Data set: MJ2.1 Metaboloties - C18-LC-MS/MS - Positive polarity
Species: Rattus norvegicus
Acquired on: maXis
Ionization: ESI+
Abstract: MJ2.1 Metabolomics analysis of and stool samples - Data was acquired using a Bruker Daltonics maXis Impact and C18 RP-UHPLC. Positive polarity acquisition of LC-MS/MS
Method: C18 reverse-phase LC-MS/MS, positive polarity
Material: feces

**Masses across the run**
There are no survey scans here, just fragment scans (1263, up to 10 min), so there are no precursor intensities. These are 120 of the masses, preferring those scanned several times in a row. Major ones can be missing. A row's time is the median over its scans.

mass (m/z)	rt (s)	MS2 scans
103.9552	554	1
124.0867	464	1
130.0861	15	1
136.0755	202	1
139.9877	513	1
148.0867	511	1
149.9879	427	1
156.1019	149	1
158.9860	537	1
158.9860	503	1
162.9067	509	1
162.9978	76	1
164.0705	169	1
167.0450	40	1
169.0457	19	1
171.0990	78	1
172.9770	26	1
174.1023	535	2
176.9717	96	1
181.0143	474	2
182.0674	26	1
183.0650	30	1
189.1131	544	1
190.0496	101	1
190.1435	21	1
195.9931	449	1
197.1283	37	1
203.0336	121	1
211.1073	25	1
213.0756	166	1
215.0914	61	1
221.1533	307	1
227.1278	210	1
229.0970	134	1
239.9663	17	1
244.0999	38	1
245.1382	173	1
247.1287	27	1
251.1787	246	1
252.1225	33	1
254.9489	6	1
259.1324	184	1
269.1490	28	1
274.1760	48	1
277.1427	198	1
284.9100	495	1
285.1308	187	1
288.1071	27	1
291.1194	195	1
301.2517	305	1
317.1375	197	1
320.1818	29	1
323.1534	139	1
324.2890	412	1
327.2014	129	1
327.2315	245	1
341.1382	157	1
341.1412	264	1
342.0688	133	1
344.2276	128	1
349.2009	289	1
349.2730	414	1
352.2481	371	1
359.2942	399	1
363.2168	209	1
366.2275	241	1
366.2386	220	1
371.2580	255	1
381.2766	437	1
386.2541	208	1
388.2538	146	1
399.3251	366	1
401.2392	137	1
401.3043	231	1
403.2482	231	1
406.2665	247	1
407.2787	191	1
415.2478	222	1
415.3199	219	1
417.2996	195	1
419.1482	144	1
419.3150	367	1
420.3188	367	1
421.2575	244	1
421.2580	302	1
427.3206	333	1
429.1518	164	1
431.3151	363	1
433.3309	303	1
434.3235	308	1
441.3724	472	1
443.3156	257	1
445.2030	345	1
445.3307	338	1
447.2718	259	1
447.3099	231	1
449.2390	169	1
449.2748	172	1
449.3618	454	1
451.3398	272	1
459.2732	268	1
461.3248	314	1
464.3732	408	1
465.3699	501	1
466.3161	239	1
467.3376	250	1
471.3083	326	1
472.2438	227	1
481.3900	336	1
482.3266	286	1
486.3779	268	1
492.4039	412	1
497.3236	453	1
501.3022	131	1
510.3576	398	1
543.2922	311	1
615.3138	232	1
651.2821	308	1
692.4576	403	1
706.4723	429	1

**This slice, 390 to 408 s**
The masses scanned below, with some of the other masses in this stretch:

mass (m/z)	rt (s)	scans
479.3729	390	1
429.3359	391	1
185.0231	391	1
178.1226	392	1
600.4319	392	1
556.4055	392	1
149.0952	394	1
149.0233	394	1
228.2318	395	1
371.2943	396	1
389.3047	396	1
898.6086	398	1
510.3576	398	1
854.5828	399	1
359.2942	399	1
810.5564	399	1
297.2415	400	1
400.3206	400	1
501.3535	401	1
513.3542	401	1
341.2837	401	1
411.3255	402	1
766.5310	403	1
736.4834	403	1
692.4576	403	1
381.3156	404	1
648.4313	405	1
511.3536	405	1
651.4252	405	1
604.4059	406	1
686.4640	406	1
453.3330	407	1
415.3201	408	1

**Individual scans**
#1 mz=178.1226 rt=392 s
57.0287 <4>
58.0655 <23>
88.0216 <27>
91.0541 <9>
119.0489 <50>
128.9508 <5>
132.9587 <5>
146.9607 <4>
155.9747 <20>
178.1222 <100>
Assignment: The ion is C11H16NO+. Confidence 1.00.
Candidates for C11H16NO [M]+, with the chance of each:
trimethyl(phenacyl)azanium, C[N+](C)(C)CC(=O)c1ccccc1, p=23%
(3-formylphenyl)methyl-trimethylazanium, C[N+](C)(C)Cc1cccc(C=O)c1, p=18%
(2-formylphenyl)methyl-trimethylazanium, C[N+](C)(C)Cc1ccccc1C=O, p=17%
(4-formylphenyl)methyl-trimethylazanium, C[N+](C)(C)Cc1ccc(C=O)cc1, p=4%
something else, p=38%
Peaks:
178.1222 precursor
119.0489 C8H7O+ (loss of C3H9N)
91.0541 C7H7+ (loss of C4H9NO)
58.0655 C3H8N+ (loss of C8H8O)

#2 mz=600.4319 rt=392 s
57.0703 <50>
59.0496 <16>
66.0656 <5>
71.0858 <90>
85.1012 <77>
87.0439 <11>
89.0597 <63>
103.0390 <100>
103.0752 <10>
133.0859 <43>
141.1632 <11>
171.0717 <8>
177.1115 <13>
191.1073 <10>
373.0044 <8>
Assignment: C29H62NO11+; most likely C29H58O11 as [M+NH4]+. No structure assigned. Confidence 0.97.
Candidates for C29H58O11 [M+NH4]+, with the chance of each:
CCCCCCCCCCCOCCOCCOCCOCCOCCOCCOCCOCCOCC(=O)O (in silico), p=19%
something else, p=81%
Peaks:
191.1073 C12H15O2+
177.1115 C8H17O4+
141.1632 C10H21+
133.0859 C6H13O3+
103.0752 C5H11O2+
103.0390 C4H7O3+
89.0597 C4H9O2+
87.0439 C4H7O2+
85.1012 C6H13+
71.0858 C5H11+
59.0496 C3H7O+
57.0703 C4H9+

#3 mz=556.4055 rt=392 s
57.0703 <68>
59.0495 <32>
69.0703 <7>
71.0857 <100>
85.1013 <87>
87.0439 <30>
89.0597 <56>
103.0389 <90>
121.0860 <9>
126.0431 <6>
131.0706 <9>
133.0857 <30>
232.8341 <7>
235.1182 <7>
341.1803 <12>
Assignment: C27H58NO10+; most likely C27H54O10 as [M+NH4]+. No structure assigned. Confidence 0.98.
Peaks:
341.1803 C14H29O9+
235.1182 C10H19O6+
133.0857 C6H13O3+
131.0706 C6H11O3+
121.0860 C5H13O3+
103.0389 C4H7O3+
89.0597 C4H9O2+
87.0439 C4H7O2+
85.1013 C6H13+
71.0857 C5H11+
69.0703 C5H9+
59.0495 C3H7O+
57.0703 C4H9+

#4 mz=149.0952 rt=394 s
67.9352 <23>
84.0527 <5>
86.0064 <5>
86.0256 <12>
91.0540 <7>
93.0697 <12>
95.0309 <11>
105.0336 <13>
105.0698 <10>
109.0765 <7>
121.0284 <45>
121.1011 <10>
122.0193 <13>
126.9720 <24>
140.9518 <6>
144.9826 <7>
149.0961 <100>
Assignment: The ion is C10H13O+. This scan alone may not settle the call.

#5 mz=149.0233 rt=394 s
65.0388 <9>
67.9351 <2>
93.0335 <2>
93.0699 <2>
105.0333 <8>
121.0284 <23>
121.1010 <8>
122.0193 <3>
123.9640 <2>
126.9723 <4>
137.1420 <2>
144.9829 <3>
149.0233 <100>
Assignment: The ion is C8H5O3+. Confidence 1.00.
Peaks:
149.0233 precursor
121.0284 C7H5O2+ (loss of CO)
105.0333 C7H5O+ (loss of CO2)
93.0335 C6H5O+ (loss of C2O2)
65.0388 C5H5+ (loss of C3O3)

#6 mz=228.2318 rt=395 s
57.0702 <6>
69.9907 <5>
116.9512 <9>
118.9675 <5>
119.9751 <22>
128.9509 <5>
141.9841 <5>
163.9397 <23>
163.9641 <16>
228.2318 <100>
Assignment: Reads as inorganic or metal-containing ion. Confidence 0.80.

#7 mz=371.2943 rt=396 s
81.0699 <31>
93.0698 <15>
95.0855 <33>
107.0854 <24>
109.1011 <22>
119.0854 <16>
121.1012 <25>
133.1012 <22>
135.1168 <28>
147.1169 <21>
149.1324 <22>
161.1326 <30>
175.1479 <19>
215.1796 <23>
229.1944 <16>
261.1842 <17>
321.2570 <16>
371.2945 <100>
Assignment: The ion is C25H39O2+. Confidence 1.00. Likely class: Steroids and steroid derivatives.
Peaks:
371.2945 precursor
321.2570 C24H33+
261.1842 C17H25O2+ (loss of C8H14)
229.1944 C17H25+ (loss of C8H14O2)
215.1796 C16H23+ (loss of C9H16O2)
175.1479 C13H19+ (loss of C12H20O2)
161.1326 C12H17+
149.1324 C11H17+
147.1169 C11H15+
135.1168 C10H15+
133.1012 C10H13+
121.1012 C9H13+
119.0854 C9H11+
109.1011 C8H13+
107.0854 C8H11+
95.0855 C7H11+
93.0698 C7H9+
81.0699 C6H9+

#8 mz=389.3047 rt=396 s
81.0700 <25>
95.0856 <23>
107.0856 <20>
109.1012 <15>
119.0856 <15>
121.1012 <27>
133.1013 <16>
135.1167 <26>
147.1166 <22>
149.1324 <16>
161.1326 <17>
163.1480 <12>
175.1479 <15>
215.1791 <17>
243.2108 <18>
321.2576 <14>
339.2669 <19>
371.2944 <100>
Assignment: The ion is C25H41O3+. Confidence 1.00. Likely class: Steroids and steroid derivatives.
Candidates for C25H42O4 [M+H-H2O]+, with the chance of each:
Methyl Deoxycholate, COC(=O)CCC(C)C1CCC2C3CCC4CC(O)CCC4(C)C3CC(O)C12C, p=23%
COC1CCC2(C)C(CCC3C2CC(O)C2(C)C(C(C)CCC(=O)O)CCC32)C1, p=3%
something else, p=74%
Peaks:
371.2944 C25H39O2+ (loss of H2O)
339.2669 C24H35O+
321.2576 C24H33+
243.2108 C18H27+ (loss of C7H14O3)
215.1791 C16H23+ (loss of C9H18O3)
175.1479 C13H19+
163.1480 C12H19+
161.1326 C12H17+
149.1324 C11H17+
147.1166 C11H15+
135.1167 C10H15+
133.1013 C10H13+
121.1012 C9H13+
119.0856 C9H11+
109.1012 C8H13+
107.0856 C8H11+
95.0856 C7H11+
81.0700 C6H9+

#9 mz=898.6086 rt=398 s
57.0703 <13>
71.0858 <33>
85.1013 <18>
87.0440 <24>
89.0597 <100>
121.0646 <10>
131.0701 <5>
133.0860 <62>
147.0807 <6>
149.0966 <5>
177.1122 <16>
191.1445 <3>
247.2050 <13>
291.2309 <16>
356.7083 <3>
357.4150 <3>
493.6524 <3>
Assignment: [M+NH4]+ of C45H84O16; a weak lead is CCCCCCCCCc1ccc(OCCOCCOCCOCCOCCOCCOCCOCCOCCOCCOCCOCCOCCOCCOCCO)cc1 or something close to it. Confidence 0.52. Likely class: Phenol ethers.
Candidates for C45H84O16 [M+NH4]+, with the chance of each:
CCCCCCCCCc1ccc(OCCOCCOCCOCCOCCOCCOCCOCCOCCOCCOCCOCCOCCOCCOCCO)cc1, p=38%
CCCCCCCCCc1ccccc1OCCOCCOCCOCCOCCOCCOCCOCCOCCOCCOCCOCCOCCOCCOCCO, p=6%
CCC(C)CCC(CC)c1ccc(OCCOCCOCCOCCOCCOCCOCCOCCOCCOCCOCCOCCOCCOCCOCCO)cc1, p=4%
CCCCCCC(C)(C)c1ccc(OCCOCCOCCOCCOCCOCCOCCOCCOCCOCCOCCOCCOCCOCCOCCO)cc1, p=4%
CCCCCC(C)(CC)c1ccc(OCCOCCOCCOCCOCCOCCOCCOCCOCCOCCOCCOCCOCCOCCOCCO)cc1, p=3%
something else, p=45%
Peaks:
291.2309 C19H31O2+
247.2050 C17H27O+
177.1122 C8H17O4+
149.0966 C10H13O+
147.0807 C10H11O+
133.0860 C6H13O3+
131.0701 C6H11O3+
121.0646 C8H9O+
89.0597 C4H9O2+
87.0440 C4H7O2+
85.1013 C6H13+
71.0858 C5H11+
57.0703 C4H9+

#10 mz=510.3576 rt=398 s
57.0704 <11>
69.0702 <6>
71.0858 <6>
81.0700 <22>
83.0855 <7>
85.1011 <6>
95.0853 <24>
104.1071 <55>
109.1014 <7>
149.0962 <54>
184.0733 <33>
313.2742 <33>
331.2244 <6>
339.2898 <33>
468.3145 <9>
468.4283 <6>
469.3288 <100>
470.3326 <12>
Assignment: Fragments with one fitting formula: 149.0962 C10H13O+, 109.1014 C8H13+, 104.1071 C5H14NO+, 95.0853 C7H11+, 85.1011 C6H13+, 83.0855 C6H11+, 81.0700 C6H9+, 71.0858 C5H11+, 69.0702 C5H9+, 57.0704 C4H9+. Often a marker: 104.1071 (choline); isomers are possible.

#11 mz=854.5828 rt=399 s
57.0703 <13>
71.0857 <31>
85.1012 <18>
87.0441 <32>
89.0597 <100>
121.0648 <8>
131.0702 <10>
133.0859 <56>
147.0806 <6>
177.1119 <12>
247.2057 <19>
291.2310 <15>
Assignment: [M+NH4]+ of C43H80O15; a weak lead is CCCCCCCCCc1ccc(OCCOCCOCCOCCOCCOCCOCCOCCOCCOCCOCCOCCOCCOCCO)cc1 or something close to it. Confidence 0.52.
Candidates for C43H80O15 [M+NH4]+, with the chance of each:
CCCCCCCCCc1ccc(OCCOCCOCCOCCOCCOCCOCCOCCOCCOCCOCCOCCOCCOCCO)cc1, p=33%
CCC(C)CCC(CC)c1ccc(OCCOCCOCCOCCOCCOCCOCCOCCOCCOCCOCCOCCOCCOCCO)cc1, p=6%
CCCCCCC(C)(C)c1ccc(OCCOCCOCCOCCOCCOCCOCCOCCOCCOCCOCCOCCOCCOCCO)cc1, p=4%
something else, p=57%
Peaks:
291.2310 C19H31O2+
247.2057 C17H27O+
177.1119 C8H17O4+
147.0806 C10H11O+
133.0859 C6H13O3+
131.0702 C6H11O3+
121.0648 C8H9O+
89.0597 C4H9O2+
87.0441 C4H7O2+
85.1012 C6H13+
71.0857 C5H11+
57.0703 C4H9+

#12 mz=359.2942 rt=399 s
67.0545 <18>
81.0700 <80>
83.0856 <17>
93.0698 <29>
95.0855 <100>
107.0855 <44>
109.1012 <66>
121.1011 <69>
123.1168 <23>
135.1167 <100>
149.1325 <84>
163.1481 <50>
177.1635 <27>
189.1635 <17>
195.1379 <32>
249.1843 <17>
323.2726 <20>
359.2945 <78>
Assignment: The ion is C24H39O2+. Confidence 1.00.
Peaks:
359.2945 precursor
323.2726 C24H35+ (loss of 2 H2O)
249.1843 C16H25O2+ (loss of C8H14)
195.1379 C12H19O2+ (loss of C12H20)
189.1635 C14H21+ (loss of C10H18O2)
177.1635 C13H21+ (loss of C11H18O2)
163.1481 C12H19+ (loss of C12H20O2)
149.1325 C11H17+
135.1167 C10H15+
123.1168 C9H15+
121.1011 C9H13+
109.1012 C8H13+
107.0855 C8H11+
95.0855 C7H11+
93.0698 C7H9+
83.0856 C6H11+
81.0700 C6H9+
67.0545 C5H7+

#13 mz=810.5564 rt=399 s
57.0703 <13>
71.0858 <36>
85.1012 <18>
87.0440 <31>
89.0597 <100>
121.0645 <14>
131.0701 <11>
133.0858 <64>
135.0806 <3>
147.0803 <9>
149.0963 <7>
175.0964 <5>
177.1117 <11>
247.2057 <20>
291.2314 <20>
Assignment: C41H80NO14+; most likely C41H76O14 as [M+NH4]+. No structure assigned. Confidence 0.94.
Candidates for C41H76O14 [M+NH4]+, with the chance of each:
CCCCCCCCCc1ccc(OCCOCCOCCOCCOCCOCCOCCOCCOCCOCCOCCOCCOCCO)cc1, p=46%
CCCCCCC(C)(C)c1ccc(OCCOCCOCCOCCOCCOCCOCCOCCOCCOCCOCCOCCOCCO)cc1, p=7%
CCC(C)CCC(CC)c1ccc(OCCOCCOCCOCCOCCOCCOCCOCCOCCOCCOCCOCCOCCO)cc1, p=5%
CCCCCC(C)(CC)c1ccc(OCCOCCOCCOCCOCCOCCOCCOCCOCCOCCOCCOCCOCCO)cc1, p=4%
something else, p=38%
Peaks:
291.2314 C19H31O2+
247.2057 C17H27O+
177.1117 C8H17O4+
175.0964 C8H15O4+
149.0963 C10H13O+
147.0803 C10H11O+
133.0858 C6H13O3+
131.0701 C6H11O3+
121.0645 C8H9O+
89.0597 C4H9O2+
87.0440 C4H7O2+
85.1012 C6H13+
71.0858 C5H11+
57.0703 C4H9+

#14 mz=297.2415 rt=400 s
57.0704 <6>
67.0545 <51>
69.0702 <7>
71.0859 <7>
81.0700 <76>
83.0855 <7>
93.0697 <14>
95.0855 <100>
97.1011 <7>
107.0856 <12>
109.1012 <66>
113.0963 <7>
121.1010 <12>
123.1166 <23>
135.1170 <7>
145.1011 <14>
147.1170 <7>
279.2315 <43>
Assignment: A weak lead: FA 18:1;O2, C18H34O4, [M+H-H2O]+. Confidence 0.54.
Peaks:
279.2315 C18H31O2+ (loss of H2O)
147.1170 C11H15+
145.1011 C11H13+
135.1170 C10H15+ (loss of C8H18O3)
123.1166 C9H15+ (loss of C9H18O3)
121.1010 C9H13+ (loss of C9H20O3)
113.0963 C7H13O+ (loss of C11H20O2)
109.1012 C8H13+ (loss of C10H20O3)
107.0856 C8H11+ (loss of C10H22O3)
97.1011 C7H13+
95.0855 C7H11+
93.0697 C7H9+
83.0855 C6H11+
81.0700 C6H9+
71.0859 C5H11+
69.0702 C5H9+
67.0545 C5H7+
57.0704 C4H9+

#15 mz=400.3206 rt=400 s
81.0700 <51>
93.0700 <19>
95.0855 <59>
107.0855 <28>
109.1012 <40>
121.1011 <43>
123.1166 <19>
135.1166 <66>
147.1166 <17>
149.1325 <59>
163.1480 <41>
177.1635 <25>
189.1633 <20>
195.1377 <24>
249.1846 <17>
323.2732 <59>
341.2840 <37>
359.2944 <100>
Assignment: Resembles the [M+H]+ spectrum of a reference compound (CC(CCC(=O)O)C1CCC2C3CCC4CC(NCC(=O)O)CCC4(C)C3CCC12C, m/z 434.3265); the precursor differs by -H2O2. (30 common, 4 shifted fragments) Ion C26H42NO2+, neutral C26H41NO2. Reads as H2O2 fewer. The scaffold is a hypothesis.
Peaks:
359.2944 C24H39O2+ (loss of C2H3N)
341.2840 C24H37O+ (loss of C2H5NO)
323.2732 C24H35+ (loss of C2H7NO2)
249.1846 C16H25O2+ (loss of C10H17N)
195.1377 C12H19O2+
189.1633 C14H21+
177.1635 C13H21+
163.1480 C12H19+
149.1325 C11H17+
147.1166 C11H15+
135.1166 C10H15+
123.1166 C9H15+
121.1011 C9H13+
109.1012 C8H13+
107.0855 C8H11+
95.0855 C7H11+
93.0700 C7H9+
81.0700 C6H9+

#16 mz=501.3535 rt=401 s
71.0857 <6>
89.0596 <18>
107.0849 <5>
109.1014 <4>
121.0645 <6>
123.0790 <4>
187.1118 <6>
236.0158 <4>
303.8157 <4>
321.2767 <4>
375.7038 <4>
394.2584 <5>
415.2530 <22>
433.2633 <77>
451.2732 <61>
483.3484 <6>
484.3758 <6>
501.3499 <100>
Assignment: Fragments with one fitting formula: 121.0645 C8H9O+, 107.0849 C8H11+, 89.0596 C4H9O2+, 71.0857 C5H11+. Often a marker: 89.0596 (polyethylene glycol unit); isomers are possible.

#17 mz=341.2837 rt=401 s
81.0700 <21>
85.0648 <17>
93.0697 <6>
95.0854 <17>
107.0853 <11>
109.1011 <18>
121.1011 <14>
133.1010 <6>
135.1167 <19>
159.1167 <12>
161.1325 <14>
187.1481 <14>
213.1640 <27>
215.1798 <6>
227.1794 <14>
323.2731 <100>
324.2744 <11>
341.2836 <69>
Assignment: The ion is C24H37O+. Confidence 1.00.
Peaks:
341.2836 precursor
323.2731 C24H35+ (loss of H2O)
227.1794 C17H23+ (loss of C7H14O)
215.1798 C16H23+ (loss of C8H14O)
213.1640 C16H21+ (loss of C8H16O)
187.1481 C14H19+ (loss of C10H18O)
161.1325 C12H17+ (loss of C12H20O)
159.1167 C12H15+ (loss of C12H22O)
135.1167 C10H15+
133.1010 C10H13+
121.1011 C9H13+
109.1011 C8H13+
107.0853 C8H11+
95.0854 C7H11+
93.0697 C7H9+
85.0648 C5H9O+
81.0700 C6H9+

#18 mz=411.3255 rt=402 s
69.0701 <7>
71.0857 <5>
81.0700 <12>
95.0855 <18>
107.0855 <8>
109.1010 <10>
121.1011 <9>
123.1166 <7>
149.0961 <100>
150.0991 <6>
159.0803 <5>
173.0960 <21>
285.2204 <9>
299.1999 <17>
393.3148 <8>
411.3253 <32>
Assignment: The ion is C28H43O2+. Confidence 0.99.
Peaks:
411.3253 precursor
393.3148 C28H41O+ (loss of H2O)
299.1999 C20H27O2+ (loss of C8H16)
285.2204 C20H29O+ (loss of C8H14O)
173.0960 C12H13O+
159.0803 C11H11O+
149.0961 C10H13O+
123.1166 C9H15+
121.1011 C9H13+
109.1010 C8H13+
107.0855 C8H11+
95.0855 C7H11+
81.0700 C6H9+
71.0857 C5H11+
69.0701 C5H9+

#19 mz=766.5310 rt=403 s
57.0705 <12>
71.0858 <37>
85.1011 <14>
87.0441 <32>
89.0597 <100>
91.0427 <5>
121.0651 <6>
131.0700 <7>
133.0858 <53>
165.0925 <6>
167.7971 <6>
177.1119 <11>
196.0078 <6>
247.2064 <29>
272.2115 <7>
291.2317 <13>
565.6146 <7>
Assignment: [M+NH4]+ of C39H72O13; a weak lead is CCCCCCCCCc1ccc(OCCOCCOCCOCCOCCOCCOCCOCCOCCOCCOCCOCCO)cc1 or something close to it. Confidence 0.53.
Candidates for C39H72O13 [M+NH4]+, with the chance of each:
CCCCCCCCCc1ccc(OCCOCCOCCOCCOCCOCCOCCOCCOCCOCCOCCOCCO)cc1, p=34%
CCCCCCC(C)(C)c1ccc(OCCOCCOCCOCCOCCOCCOCCOCCOCCOCCOCCOCCO)cc1, p=10%
CCC(C)CCC(CC)c1ccc(OCCOCCOCCOCCOCCOCCOCCOCCOCCOCCOCCOCCO)cc1, p=6%
CCCCC(CCCC)c1ccc(OCCOCCOCCOCCOCCOCCOCCOCCOCCOCCOCCOCCO)cc1, p=3%
something else, p=47%
Peaks:
291.2317 C19H31O2+
247.2064 C17H27O+
196.0078 C4H6NO8+
177.1119 C8H17O4+
133.0858 C6H13O3+
131.0700 C6H11O3+
121.0651 C8H9O+
89.0597 C4H9O2+
87.0441 C4H7O2+
85.1011 C6H13+
71.0858 C5H11+
57.0705 C4H9+

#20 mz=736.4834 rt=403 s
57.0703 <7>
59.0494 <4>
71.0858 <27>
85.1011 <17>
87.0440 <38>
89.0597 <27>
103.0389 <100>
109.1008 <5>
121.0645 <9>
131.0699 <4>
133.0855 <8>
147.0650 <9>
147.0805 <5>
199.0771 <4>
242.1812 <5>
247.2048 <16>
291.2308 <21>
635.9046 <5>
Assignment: C37H70NO13+; most likely C37H66O13 as [M+NH4]+. No structure assigned. Confidence 0.99.
Candidates for C37H66O13 [M+NH4]+, with the chance of each:
CCCCCCCCCc1ccc(OCCOCCOCCOCCOCCOCCOCCOCCOCCOCCOCC(=O)O)cc1, p=45%
CCC(C)CCC(CC)c1ccc(OCCOCCOCCOCCOCCOCCOCCOCCOCCOCCOCC(=O)O)cc1, p=7%
something else, p=48%
Peaks:
291.2308 C19H31O2+
247.2048 C17H27O+
147.0805 C10H11O+
147.0650 C6H11O4+
133.0855 C6H13O3+
131.0699 C6H11O3+
121.0645 C8H9O+
109.1008 C8H13+
103.0389 C4H7O3+
89.0597 C4H9O2+
87.0440 C4H7O2+
85.1011 C6H13+
71.0858 C5H11+
59.0494 C3H7O+
57.0703 C4H9+

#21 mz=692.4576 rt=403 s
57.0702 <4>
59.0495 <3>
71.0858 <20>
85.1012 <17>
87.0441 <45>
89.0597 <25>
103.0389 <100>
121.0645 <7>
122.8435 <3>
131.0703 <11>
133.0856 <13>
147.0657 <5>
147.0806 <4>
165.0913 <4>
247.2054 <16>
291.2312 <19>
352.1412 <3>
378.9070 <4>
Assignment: [M+NH4]+ of C35H62O12; a weak lead is CCCCCCCCCc1ccc(OCCOCCOCCOCCOCCOCCOCCOCCOCCOCC(=O)O)cc1 or something close to it. Confidence 0.53.
Candidates for C35H62O12 [M+NH4]+, with the chance of each:
CCCCCCCCCc1ccc(OCCOCCOCCOCCOCCOCCOCCOCCOCCOCC(=O)O)cc1, p=42%
CCC(C)CCC(CC)c1ccc(OCCOCCOCCOCCOCCOCCOCCOCCOCCOCC(=O)O)cc1, p=6%
something else, p=52%
Peaks:
291.2312 C19H31O2+
247.2054 C17H27O+
165.0913 C10H13O2+
147.0806 C10H11O+
147.0657 C6H11O4+
133.0856 C6H13O3+
131.0703 C6H11O3+
121.0645 C8H9O+
103.0389 C4H7O3+
89.0597 C4H9O2+
87.0441 C4H7O2+
85.1012 C6H13+
71.0858 C5H11+

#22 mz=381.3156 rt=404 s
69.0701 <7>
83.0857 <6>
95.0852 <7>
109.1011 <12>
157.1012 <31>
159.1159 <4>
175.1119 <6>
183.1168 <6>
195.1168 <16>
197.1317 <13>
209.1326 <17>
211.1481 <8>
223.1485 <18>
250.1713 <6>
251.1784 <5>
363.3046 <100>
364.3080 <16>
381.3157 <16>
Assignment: The ion is C27H41O+. Confidence 0.99.
Peaks:
381.3157 precursor
363.3046 C27H39+ (loss of H2O)
251.1784 C19H23+ (loss of C8H18O)
223.1485 C17H19+ (loss of C10H22O)
211.1481 C16H19+ (loss of C11H22O)
209.1326 C16H17+ (loss of C11H24O)
197.1317 C15H17+ (loss of C12H24O)
195.1168 C15H15+ (loss of C12H26O)
183.1168 C14H15+ (loss of C13H26O)
175.1119 C12H15O+
159.1159 C12H15+
157.1012 C12H13+
109.1011 C8H13+
95.0852 C7H11+
83.0857 C6H11+
69.0701 C5H9+

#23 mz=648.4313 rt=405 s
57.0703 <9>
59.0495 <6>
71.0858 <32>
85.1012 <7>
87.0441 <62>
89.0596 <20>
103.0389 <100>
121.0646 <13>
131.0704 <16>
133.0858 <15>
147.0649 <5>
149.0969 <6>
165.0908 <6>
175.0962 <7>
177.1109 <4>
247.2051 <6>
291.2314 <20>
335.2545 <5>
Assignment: C33H62NO11+; most likely C33H58O11 as [M+NH4]+. No structure assigned. Confidence 0.98.
Candidates for C33H58O11 [M+NH4]+, with the chance of each:
CCCCCCCCCc1ccc(OCCOCCOCCOCCOCCOCCOCCOCCOCC(=O)O)cc1 (in silico), p=11%
CCC(C)CCC(CC)c1ccc(OCCOCCOCCOCCOCCOCCOCCOCCOCC(=O)O)cc1, p=5%
something else, p=84%
Peaks:
291.2314 C19H31O2+
247.2051 C17H27O+
175.0962 C8H15O4+
165.0908 C10H13O2+
149.0969 C10H13O+
147.0649 C6H11O4+
133.0858 C6H13O3+
131.0704 C6H11O3+
121.0646 C8H9O+
103.0389 C4H7O3+
89.0596 C4H9O2+
87.0441 C4H7O2+
85.1012 C6H13+
71.0858 C5H11+
59.0495 C3H7O+
57.0703 C4H9+

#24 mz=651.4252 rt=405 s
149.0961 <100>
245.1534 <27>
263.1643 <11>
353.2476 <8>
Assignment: Formula candidates: C40H59O7+ 0.72. If right, neutral C40H58O7, [M+H]+. If C40H59O7+: fragment formulas: 353.2476 C24H33O2+, 263.1643 C16H23O3+, 245.1534 C16H21O2+, 149.0961 C10H13O+.

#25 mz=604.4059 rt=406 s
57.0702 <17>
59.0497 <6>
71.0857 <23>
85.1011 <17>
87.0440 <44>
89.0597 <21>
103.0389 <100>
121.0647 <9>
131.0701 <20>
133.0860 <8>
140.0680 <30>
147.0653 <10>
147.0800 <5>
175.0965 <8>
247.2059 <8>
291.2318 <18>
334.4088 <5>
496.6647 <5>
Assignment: Tentatively CCCCCCCCCc1ccc(OCCOCCOCCOCCOCCOCCOCCOCC(=O)O)cc1 (C31H54O10, [M+NH4]+). Confidence 0.50.
Candidates for C31H54O10 [M+NH4]+, with the chance of each:
CCCCCCCCCc1ccc(OCCOCCOCCOCCOCCOCCOCCOCC(=O)O)cc1, p=50%
CCC(C)CCC(CC)c1ccc(OCCOCCOCCOCCOCCOCCOCCOCC(=O)O)cc1, p=7%
something else, p=43%
Peaks:
291.2318 C19H31O2+
247.2059 C17H27O+
175.0965 C8H15O4+
147.0800 C10H11O+
147.0653 C6H11O4+
133.0860 C6H13O3+
131.0701 C6H11O3+
121.0647 C8H9O+
103.0389 C4H7O3+
89.0597 C4H9O2+
87.0440 C4H7O2+
85.1011 C6H13+
71.0857 C5H11+
59.0497 C3H7O+
57.0702 C4H9+

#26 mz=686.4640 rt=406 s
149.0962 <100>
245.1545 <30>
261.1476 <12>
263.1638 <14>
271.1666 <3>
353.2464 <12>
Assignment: Ion formula probably C40H64NO8+. Confidence 0.71.
Peaks:
353.2464 C24H33O2+
263.1638 C16H23O3+
261.1476 C16H21O3+
149.0962 C10H13O+

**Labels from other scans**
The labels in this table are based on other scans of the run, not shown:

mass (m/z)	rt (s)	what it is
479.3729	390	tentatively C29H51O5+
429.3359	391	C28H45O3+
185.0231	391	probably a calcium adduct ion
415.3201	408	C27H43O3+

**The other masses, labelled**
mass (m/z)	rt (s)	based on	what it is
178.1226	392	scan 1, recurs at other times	C11H16NO+ (perhaps background, or a peak's tail)
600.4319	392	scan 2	probably C29H58O11 [M+NH4]+
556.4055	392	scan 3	probably C27H54O10 [M+NH4]+
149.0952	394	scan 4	probably C10H13O+
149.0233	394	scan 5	C8H5O3+
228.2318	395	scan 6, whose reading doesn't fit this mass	unknown
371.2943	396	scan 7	C25H39O2+
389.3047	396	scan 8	C25H41O3+
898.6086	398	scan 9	tentatively CCCCCCCCCc1ccc(OCCOCCOCCOCCOCCOCCOCCOCCOCCOCCOCCOCCOCCOCCOCCO)cc1 or an isomer, C45H84O16 [M+NH4]+, usually a lab contaminant
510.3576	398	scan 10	unknown
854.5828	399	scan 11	tentatively CCCCCCCCCc1ccc(OCCOCCOCCOCCOCCOCCOCCOCCOCCOCCOCCOCCOCCOCCO)cc1 or an isomer, C43H80O15 [M+NH4]+, usually a lab contaminant
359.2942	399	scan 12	C24H39O2+
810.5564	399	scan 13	probably C41H76O14 [M+NH4]+
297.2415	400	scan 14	tentatively FA 18:1;O2, C18H34O4 [M+H-H2O]+
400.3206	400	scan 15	probably C26H41NO2 [M+H]+
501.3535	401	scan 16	unknown
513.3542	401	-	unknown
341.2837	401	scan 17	C24H37O+
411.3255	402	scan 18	C28H43O2+
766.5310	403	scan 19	tentatively CCCCCCCCCc1ccc(OCCOCCOCCOCCOCCOCCOCCOCCOCCOCCOCCOCCO)cc1 or an isomer, C39H72O13 [M+NH4]+, usually a lab contaminant
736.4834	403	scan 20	probably C37H66O13 [M+NH4]+
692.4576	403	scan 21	tentatively CCCCCCCCCc1ccc(OCCOCCOCCOCCOCCOCCOCCOCCOCCOCC(=O)O)cc1 or an isomer, C35H62O12 [M+NH4]+, usually a lab contaminant
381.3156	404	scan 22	C27H41O+
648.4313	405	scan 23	probably C33H58O11 [M+NH4]+
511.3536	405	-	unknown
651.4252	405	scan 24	unknown
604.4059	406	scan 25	tentatively CCCCCCCCCc1ccc(OCCOCCOCCOCCOCCOCCOCCOCC(=O)O)cc1, C31H54O10 [M+NH4]+, usually a lab contaminant
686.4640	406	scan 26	tentatively C40H64NO8+
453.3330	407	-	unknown